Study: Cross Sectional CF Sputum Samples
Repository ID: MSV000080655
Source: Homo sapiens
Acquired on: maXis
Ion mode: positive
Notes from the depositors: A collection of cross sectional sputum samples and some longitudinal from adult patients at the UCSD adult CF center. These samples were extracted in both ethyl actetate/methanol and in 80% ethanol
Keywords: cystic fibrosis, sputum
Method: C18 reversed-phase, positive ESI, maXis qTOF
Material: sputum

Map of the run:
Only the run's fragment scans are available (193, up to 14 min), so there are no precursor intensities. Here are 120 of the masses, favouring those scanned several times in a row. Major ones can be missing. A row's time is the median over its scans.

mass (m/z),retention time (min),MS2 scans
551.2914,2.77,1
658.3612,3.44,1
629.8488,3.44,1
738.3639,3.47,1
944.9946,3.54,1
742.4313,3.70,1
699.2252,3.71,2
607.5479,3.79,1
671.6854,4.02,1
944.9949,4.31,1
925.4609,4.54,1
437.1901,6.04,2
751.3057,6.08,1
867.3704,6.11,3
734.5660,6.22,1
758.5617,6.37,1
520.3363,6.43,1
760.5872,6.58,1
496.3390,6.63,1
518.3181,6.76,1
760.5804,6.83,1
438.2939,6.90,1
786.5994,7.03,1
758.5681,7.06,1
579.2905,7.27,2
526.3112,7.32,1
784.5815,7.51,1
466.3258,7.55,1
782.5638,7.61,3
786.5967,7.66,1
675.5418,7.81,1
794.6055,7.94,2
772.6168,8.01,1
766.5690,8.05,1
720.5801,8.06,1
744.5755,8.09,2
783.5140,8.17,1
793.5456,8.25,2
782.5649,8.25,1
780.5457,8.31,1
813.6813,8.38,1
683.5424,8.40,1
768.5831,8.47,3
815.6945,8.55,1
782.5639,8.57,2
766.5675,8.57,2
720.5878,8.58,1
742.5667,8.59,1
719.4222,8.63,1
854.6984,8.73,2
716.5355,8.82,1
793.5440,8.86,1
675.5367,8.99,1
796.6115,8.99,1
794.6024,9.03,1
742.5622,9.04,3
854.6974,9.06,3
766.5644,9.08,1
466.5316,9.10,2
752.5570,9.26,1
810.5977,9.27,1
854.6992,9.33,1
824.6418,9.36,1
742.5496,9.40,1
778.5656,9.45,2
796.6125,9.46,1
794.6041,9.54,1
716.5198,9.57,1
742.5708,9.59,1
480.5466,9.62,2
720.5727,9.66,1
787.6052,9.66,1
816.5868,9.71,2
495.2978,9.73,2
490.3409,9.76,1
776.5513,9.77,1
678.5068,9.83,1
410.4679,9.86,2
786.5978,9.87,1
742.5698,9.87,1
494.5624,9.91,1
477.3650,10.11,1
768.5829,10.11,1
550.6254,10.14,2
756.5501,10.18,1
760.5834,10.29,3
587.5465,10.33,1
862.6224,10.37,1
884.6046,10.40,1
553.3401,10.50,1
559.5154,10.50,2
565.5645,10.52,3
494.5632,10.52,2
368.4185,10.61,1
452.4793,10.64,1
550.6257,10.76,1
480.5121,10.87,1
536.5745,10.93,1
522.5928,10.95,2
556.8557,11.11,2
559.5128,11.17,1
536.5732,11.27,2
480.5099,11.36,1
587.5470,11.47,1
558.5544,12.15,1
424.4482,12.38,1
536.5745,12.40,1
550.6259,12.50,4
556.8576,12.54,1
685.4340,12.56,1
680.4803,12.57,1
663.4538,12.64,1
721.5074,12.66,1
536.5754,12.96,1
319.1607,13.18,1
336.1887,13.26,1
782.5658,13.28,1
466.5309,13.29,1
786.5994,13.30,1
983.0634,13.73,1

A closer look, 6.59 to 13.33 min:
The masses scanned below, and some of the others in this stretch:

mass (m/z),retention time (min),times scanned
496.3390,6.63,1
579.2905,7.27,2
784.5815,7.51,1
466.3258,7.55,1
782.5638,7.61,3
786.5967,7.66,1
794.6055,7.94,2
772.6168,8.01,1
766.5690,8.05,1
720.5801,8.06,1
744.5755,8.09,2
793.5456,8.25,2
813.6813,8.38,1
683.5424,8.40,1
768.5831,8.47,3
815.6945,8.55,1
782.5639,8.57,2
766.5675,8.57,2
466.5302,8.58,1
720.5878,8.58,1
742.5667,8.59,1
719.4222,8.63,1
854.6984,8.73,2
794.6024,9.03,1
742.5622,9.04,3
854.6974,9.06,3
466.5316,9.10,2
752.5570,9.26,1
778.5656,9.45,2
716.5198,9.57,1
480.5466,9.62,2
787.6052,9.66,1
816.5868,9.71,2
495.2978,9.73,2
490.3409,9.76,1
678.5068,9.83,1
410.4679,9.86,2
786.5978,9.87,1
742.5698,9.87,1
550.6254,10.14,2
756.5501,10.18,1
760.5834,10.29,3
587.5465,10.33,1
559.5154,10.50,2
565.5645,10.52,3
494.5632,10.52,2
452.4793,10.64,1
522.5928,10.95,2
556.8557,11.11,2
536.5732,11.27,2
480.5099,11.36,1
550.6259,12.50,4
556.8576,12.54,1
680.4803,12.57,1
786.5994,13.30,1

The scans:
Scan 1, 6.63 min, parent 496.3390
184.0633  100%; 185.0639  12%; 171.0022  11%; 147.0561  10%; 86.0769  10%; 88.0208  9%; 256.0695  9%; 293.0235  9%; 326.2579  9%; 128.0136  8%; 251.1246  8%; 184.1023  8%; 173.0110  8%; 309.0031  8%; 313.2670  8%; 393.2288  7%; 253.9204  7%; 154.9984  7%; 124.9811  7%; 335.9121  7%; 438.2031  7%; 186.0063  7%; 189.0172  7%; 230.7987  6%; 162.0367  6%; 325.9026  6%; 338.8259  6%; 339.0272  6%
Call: Ion formula probably C24H51NO7P+. This scan alone may not settle the call.

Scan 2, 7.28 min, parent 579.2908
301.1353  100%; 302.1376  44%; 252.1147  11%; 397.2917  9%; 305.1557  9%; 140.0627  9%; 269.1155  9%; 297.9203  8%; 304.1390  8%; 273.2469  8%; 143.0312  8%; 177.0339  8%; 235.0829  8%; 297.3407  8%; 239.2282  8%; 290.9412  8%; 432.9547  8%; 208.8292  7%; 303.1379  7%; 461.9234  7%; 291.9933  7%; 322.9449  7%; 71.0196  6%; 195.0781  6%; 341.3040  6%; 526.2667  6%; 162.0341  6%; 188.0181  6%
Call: Ion formula probably C32H44NaO8+. Another ion of the same compound would help confirm this. Much of the strong signal is not assigned to this ion.

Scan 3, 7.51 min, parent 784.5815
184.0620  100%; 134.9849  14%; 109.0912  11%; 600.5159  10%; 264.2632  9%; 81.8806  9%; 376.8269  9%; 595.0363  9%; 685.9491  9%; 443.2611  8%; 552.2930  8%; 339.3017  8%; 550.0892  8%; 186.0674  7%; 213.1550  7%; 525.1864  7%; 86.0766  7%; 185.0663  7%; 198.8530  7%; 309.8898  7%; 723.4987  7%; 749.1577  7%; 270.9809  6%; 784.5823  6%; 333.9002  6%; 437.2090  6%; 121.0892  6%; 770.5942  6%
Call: Ion formula probably C44H83NO8P+. This scan alone may not settle the call.

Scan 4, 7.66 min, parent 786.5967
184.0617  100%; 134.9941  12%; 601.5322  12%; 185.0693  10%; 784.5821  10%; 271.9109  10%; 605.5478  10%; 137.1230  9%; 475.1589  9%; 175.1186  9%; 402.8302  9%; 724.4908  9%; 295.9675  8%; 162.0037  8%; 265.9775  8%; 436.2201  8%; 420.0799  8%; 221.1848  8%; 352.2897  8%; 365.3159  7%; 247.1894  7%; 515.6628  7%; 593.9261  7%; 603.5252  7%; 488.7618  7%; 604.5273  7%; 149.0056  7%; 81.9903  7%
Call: Ion formula probably C44H85NO8P+. This scan alone may not settle the call.

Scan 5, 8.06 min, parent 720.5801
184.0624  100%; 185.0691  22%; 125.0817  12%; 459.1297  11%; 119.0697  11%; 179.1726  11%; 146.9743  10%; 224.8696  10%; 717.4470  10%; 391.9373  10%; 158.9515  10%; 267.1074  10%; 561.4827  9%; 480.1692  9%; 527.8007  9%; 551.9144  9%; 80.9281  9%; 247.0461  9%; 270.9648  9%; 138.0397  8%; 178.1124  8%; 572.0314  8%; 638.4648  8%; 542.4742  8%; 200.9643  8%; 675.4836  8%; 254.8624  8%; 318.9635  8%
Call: Ion formula probably C43H78NO7+. This scan alone may not settle the call. Much of the strong signal is not assigned to this ion.

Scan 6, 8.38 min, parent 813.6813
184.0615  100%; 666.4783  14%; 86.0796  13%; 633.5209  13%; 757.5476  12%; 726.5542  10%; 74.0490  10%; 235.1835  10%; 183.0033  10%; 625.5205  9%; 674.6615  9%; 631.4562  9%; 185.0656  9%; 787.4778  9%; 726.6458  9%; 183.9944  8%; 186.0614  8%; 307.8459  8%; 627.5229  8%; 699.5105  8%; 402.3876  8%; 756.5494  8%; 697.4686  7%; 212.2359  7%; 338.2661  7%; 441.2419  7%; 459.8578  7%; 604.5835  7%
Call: Ion formula probably C47H94N2O6P+. This scan alone may not settle the call.

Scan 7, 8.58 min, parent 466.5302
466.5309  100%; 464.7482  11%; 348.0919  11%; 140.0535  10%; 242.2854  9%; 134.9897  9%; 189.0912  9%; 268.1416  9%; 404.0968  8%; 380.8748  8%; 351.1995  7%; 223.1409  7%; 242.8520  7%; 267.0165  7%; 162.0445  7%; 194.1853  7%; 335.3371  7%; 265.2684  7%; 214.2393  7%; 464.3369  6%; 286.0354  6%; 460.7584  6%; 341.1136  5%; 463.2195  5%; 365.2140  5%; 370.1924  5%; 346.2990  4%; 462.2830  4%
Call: Ion formula probably C32H68N+. This scan alone may not settle the call.

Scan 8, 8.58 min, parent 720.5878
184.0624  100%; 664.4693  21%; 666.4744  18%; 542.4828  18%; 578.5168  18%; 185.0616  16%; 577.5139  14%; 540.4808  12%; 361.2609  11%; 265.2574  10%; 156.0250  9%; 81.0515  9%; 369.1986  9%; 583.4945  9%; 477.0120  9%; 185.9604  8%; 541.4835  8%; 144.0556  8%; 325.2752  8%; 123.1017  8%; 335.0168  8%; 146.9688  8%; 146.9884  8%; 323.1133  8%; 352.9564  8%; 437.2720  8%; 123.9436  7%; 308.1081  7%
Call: Ion formula probably C40H83NO7P+. This scan alone may not settle the call. Much of the strong signal is not assigned to this ion.

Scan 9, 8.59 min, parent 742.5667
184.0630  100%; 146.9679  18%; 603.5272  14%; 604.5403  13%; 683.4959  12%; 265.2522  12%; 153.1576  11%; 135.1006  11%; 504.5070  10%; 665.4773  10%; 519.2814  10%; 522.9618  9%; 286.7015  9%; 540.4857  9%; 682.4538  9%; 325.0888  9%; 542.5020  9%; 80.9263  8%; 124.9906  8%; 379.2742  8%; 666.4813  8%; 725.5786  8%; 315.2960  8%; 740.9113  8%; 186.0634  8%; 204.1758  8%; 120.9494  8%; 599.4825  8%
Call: Ion formula probably C40H82NNaO7P+. Another ion of the same compound would help confirm this.
Assigned peaks: 135.1006 = C6H15O3+ | 204.1758 = C14H22N+ | 265.2522 = C18H33O+ | 604.5403 = C35H75NO4P+ | 683.4959 = C37H73NaO7P+ loss of C3H9N

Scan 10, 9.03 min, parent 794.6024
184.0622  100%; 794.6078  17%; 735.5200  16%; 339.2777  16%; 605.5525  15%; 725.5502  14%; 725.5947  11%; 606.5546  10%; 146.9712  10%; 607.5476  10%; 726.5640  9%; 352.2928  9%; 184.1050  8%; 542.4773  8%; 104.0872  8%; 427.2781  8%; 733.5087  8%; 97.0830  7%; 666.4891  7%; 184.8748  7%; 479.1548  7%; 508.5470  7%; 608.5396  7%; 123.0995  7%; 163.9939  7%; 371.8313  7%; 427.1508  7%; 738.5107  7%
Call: Ion formula probably C46H85NO7P+. This scan alone may not settle the call.

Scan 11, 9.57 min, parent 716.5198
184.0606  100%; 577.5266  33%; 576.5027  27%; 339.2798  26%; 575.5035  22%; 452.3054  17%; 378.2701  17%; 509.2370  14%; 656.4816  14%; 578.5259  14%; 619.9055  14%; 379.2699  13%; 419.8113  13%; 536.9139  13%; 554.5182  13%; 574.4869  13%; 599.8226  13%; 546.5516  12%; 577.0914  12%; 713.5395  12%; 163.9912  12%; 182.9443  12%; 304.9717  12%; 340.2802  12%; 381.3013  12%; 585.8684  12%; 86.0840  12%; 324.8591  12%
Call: Tentatively the lipid PE 34:2 (C39H74NO8P, [M+H]+).

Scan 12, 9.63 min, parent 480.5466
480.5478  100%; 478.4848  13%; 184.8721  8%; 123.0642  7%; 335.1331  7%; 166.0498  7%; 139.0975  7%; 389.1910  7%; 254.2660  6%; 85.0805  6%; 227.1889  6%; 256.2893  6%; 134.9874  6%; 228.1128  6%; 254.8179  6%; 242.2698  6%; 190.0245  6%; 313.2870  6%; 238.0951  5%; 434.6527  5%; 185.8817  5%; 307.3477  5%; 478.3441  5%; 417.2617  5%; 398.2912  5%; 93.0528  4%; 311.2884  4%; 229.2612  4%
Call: Ion formula probably C33H70N+. This scan alone may not settle the call.

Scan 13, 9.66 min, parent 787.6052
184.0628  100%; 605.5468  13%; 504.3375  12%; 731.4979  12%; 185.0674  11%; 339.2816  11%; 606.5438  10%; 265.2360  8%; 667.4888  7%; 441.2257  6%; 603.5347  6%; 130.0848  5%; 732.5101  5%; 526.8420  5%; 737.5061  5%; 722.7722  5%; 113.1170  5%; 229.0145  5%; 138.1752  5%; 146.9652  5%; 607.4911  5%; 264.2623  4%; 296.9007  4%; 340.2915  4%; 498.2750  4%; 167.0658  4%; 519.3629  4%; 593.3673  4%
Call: Ion formula probably C44H85NO8P+. What was isolated is the M+1 isotope of that ion.

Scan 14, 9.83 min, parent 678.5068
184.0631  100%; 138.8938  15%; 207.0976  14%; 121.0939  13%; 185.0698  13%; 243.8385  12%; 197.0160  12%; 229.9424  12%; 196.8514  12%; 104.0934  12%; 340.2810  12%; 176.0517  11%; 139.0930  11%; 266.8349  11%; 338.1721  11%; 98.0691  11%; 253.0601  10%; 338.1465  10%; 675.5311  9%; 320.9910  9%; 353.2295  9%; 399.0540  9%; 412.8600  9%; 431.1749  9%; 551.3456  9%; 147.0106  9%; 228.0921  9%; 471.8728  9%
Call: Ion formula probably C36H73NO8P+. This scan alone may not settle the call.

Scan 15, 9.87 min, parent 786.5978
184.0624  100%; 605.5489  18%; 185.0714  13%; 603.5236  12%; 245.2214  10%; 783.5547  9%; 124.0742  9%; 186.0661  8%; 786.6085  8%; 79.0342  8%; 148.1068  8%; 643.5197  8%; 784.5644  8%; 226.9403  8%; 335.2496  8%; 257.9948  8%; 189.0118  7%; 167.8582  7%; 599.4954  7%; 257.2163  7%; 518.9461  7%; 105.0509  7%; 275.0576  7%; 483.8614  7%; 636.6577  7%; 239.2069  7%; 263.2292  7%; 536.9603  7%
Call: Ion formula C44H85NO8P+; adduct and structure open. This scan alone may not settle the call. Much of the strong signal is not assigned to this ion.

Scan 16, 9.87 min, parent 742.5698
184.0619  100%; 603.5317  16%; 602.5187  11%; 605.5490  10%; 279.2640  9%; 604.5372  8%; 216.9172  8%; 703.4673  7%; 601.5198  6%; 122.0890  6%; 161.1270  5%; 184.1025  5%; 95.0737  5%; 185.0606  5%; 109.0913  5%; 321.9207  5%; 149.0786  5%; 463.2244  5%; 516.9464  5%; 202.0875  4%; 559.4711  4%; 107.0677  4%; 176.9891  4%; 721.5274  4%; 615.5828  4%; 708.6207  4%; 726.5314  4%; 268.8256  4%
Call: Ion formula probably C42H81NO7P+. This scan alone may not settle the call.

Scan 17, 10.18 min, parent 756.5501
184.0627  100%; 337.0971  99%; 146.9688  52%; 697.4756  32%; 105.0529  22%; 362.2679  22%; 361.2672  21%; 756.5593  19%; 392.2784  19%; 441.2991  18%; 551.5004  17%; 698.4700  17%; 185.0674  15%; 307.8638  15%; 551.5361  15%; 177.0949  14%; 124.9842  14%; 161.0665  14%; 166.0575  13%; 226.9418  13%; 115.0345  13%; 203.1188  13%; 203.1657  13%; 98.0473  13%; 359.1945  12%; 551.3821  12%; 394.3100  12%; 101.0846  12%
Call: Ion formula probably C40H80NNaO8P+.
Assigned peaks: 124.9842 = C3H2NaO4+ | 441.2991 = C21H46O7P+ | 551.3821 = C30H57NaO5P+ | 551.5361 = C36H71O3+ | 697.4756 = C37H71NaO8P+ loss of C3H9N | 698.4700 = C36H70NNaO8P+ loss of C4H10 | 756.5593 = C40H80NNaO8P+ precursor

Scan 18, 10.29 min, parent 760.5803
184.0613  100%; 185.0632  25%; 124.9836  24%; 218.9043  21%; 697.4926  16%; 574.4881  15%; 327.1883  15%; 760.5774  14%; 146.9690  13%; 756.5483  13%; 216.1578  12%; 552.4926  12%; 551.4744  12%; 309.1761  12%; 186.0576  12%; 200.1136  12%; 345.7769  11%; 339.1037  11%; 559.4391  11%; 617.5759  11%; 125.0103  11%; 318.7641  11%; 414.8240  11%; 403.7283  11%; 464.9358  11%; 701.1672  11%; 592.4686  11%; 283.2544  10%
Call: Ion formula probably C42H83NO8P+. This scan alone may not settle the call.

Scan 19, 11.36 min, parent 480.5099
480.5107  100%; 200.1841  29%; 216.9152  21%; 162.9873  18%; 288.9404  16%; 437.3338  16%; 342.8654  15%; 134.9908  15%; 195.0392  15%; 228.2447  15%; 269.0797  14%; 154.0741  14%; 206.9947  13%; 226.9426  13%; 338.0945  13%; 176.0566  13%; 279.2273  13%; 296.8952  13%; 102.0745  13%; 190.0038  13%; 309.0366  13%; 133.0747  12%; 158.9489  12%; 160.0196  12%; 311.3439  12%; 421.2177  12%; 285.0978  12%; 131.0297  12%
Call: Ion formula probably C32H66NO+. This scan alone may not settle the call. Much of the strong signal is not assigned to this ion.

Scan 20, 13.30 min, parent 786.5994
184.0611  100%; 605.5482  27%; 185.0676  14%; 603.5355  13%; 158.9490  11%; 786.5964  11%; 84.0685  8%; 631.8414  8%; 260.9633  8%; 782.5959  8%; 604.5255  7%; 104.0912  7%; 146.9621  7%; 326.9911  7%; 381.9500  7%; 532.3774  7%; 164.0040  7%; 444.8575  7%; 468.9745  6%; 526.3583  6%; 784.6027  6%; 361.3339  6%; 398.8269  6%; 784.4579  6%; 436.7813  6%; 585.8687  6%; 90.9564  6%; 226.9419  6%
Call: Ion formula probably C44H85NO8P+. This scan alone may not settle the call.
Assigned peaks: 185.0676 = C8H11NO4+• | 532.3774 = C28H55NO6P+ | 603.5355 = C39H71O4+ | 605.5482 = C39H73O4+ | 786.5964 = C44H85NO8P+ precursor

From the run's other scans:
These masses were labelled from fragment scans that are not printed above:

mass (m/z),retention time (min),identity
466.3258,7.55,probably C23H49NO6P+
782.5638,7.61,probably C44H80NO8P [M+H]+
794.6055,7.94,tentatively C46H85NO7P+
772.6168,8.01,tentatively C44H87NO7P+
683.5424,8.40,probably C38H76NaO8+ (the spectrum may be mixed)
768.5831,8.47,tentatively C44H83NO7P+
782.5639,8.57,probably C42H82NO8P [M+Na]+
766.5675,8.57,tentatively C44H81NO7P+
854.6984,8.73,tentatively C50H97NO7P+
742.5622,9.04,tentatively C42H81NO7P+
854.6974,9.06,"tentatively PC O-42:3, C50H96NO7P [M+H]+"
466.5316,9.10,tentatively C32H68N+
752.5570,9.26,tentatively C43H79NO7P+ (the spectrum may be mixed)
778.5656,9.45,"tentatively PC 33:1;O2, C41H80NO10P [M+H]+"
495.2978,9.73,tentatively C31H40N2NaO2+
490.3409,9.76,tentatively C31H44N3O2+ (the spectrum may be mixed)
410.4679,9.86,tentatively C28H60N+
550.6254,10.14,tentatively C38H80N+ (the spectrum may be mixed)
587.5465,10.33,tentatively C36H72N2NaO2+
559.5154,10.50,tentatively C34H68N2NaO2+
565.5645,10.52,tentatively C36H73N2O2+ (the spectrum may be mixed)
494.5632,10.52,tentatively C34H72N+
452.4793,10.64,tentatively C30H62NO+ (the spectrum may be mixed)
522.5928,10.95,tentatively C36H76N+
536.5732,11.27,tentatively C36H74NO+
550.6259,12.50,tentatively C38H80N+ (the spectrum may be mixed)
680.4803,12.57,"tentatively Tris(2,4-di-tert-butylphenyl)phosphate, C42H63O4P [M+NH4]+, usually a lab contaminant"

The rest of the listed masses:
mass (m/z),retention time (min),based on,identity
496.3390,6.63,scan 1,tentatively C24H51NO7P+
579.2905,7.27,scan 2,tentatively C32H44NaO8+ (the spectrum may be mixed)
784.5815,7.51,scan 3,tentatively C44H83NO8P+
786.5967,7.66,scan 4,tentatively C44H85NO8P+
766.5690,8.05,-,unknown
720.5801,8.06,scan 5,tentatively C43H78NO7+ (the spectrum may be mixed)
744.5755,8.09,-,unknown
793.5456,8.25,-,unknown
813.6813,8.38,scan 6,tentatively C47H94N2O6P+
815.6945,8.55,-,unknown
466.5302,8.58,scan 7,tentatively C32H68N+
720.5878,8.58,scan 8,tentatively C40H83NO7P+ (the spectrum may be mixed)
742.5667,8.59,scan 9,tentatively C40H82NNaO7P+
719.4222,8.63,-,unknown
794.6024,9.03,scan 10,tentatively C46H85NO7P+
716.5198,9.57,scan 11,"tentatively PE 34:2, C39H74NO8P [M+H]+"
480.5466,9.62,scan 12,tentatively C33H70N+
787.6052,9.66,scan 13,perhaps an isotope peak of C44H85NO8P+
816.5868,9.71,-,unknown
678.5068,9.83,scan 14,tentatively C36H73NO8P+
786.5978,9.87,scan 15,probably C44H85NO8P+ (the spectrum may be mixed)
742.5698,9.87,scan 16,tentatively C42H81NO7P+
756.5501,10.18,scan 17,tentatively C40H80NNaO8P+
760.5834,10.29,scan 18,tentatively C42H83NO8P+
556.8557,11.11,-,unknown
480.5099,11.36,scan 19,tentatively C32H66NO+ (the spectrum may be mixed)
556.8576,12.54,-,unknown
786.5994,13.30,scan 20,tentatively C44H85NO8P+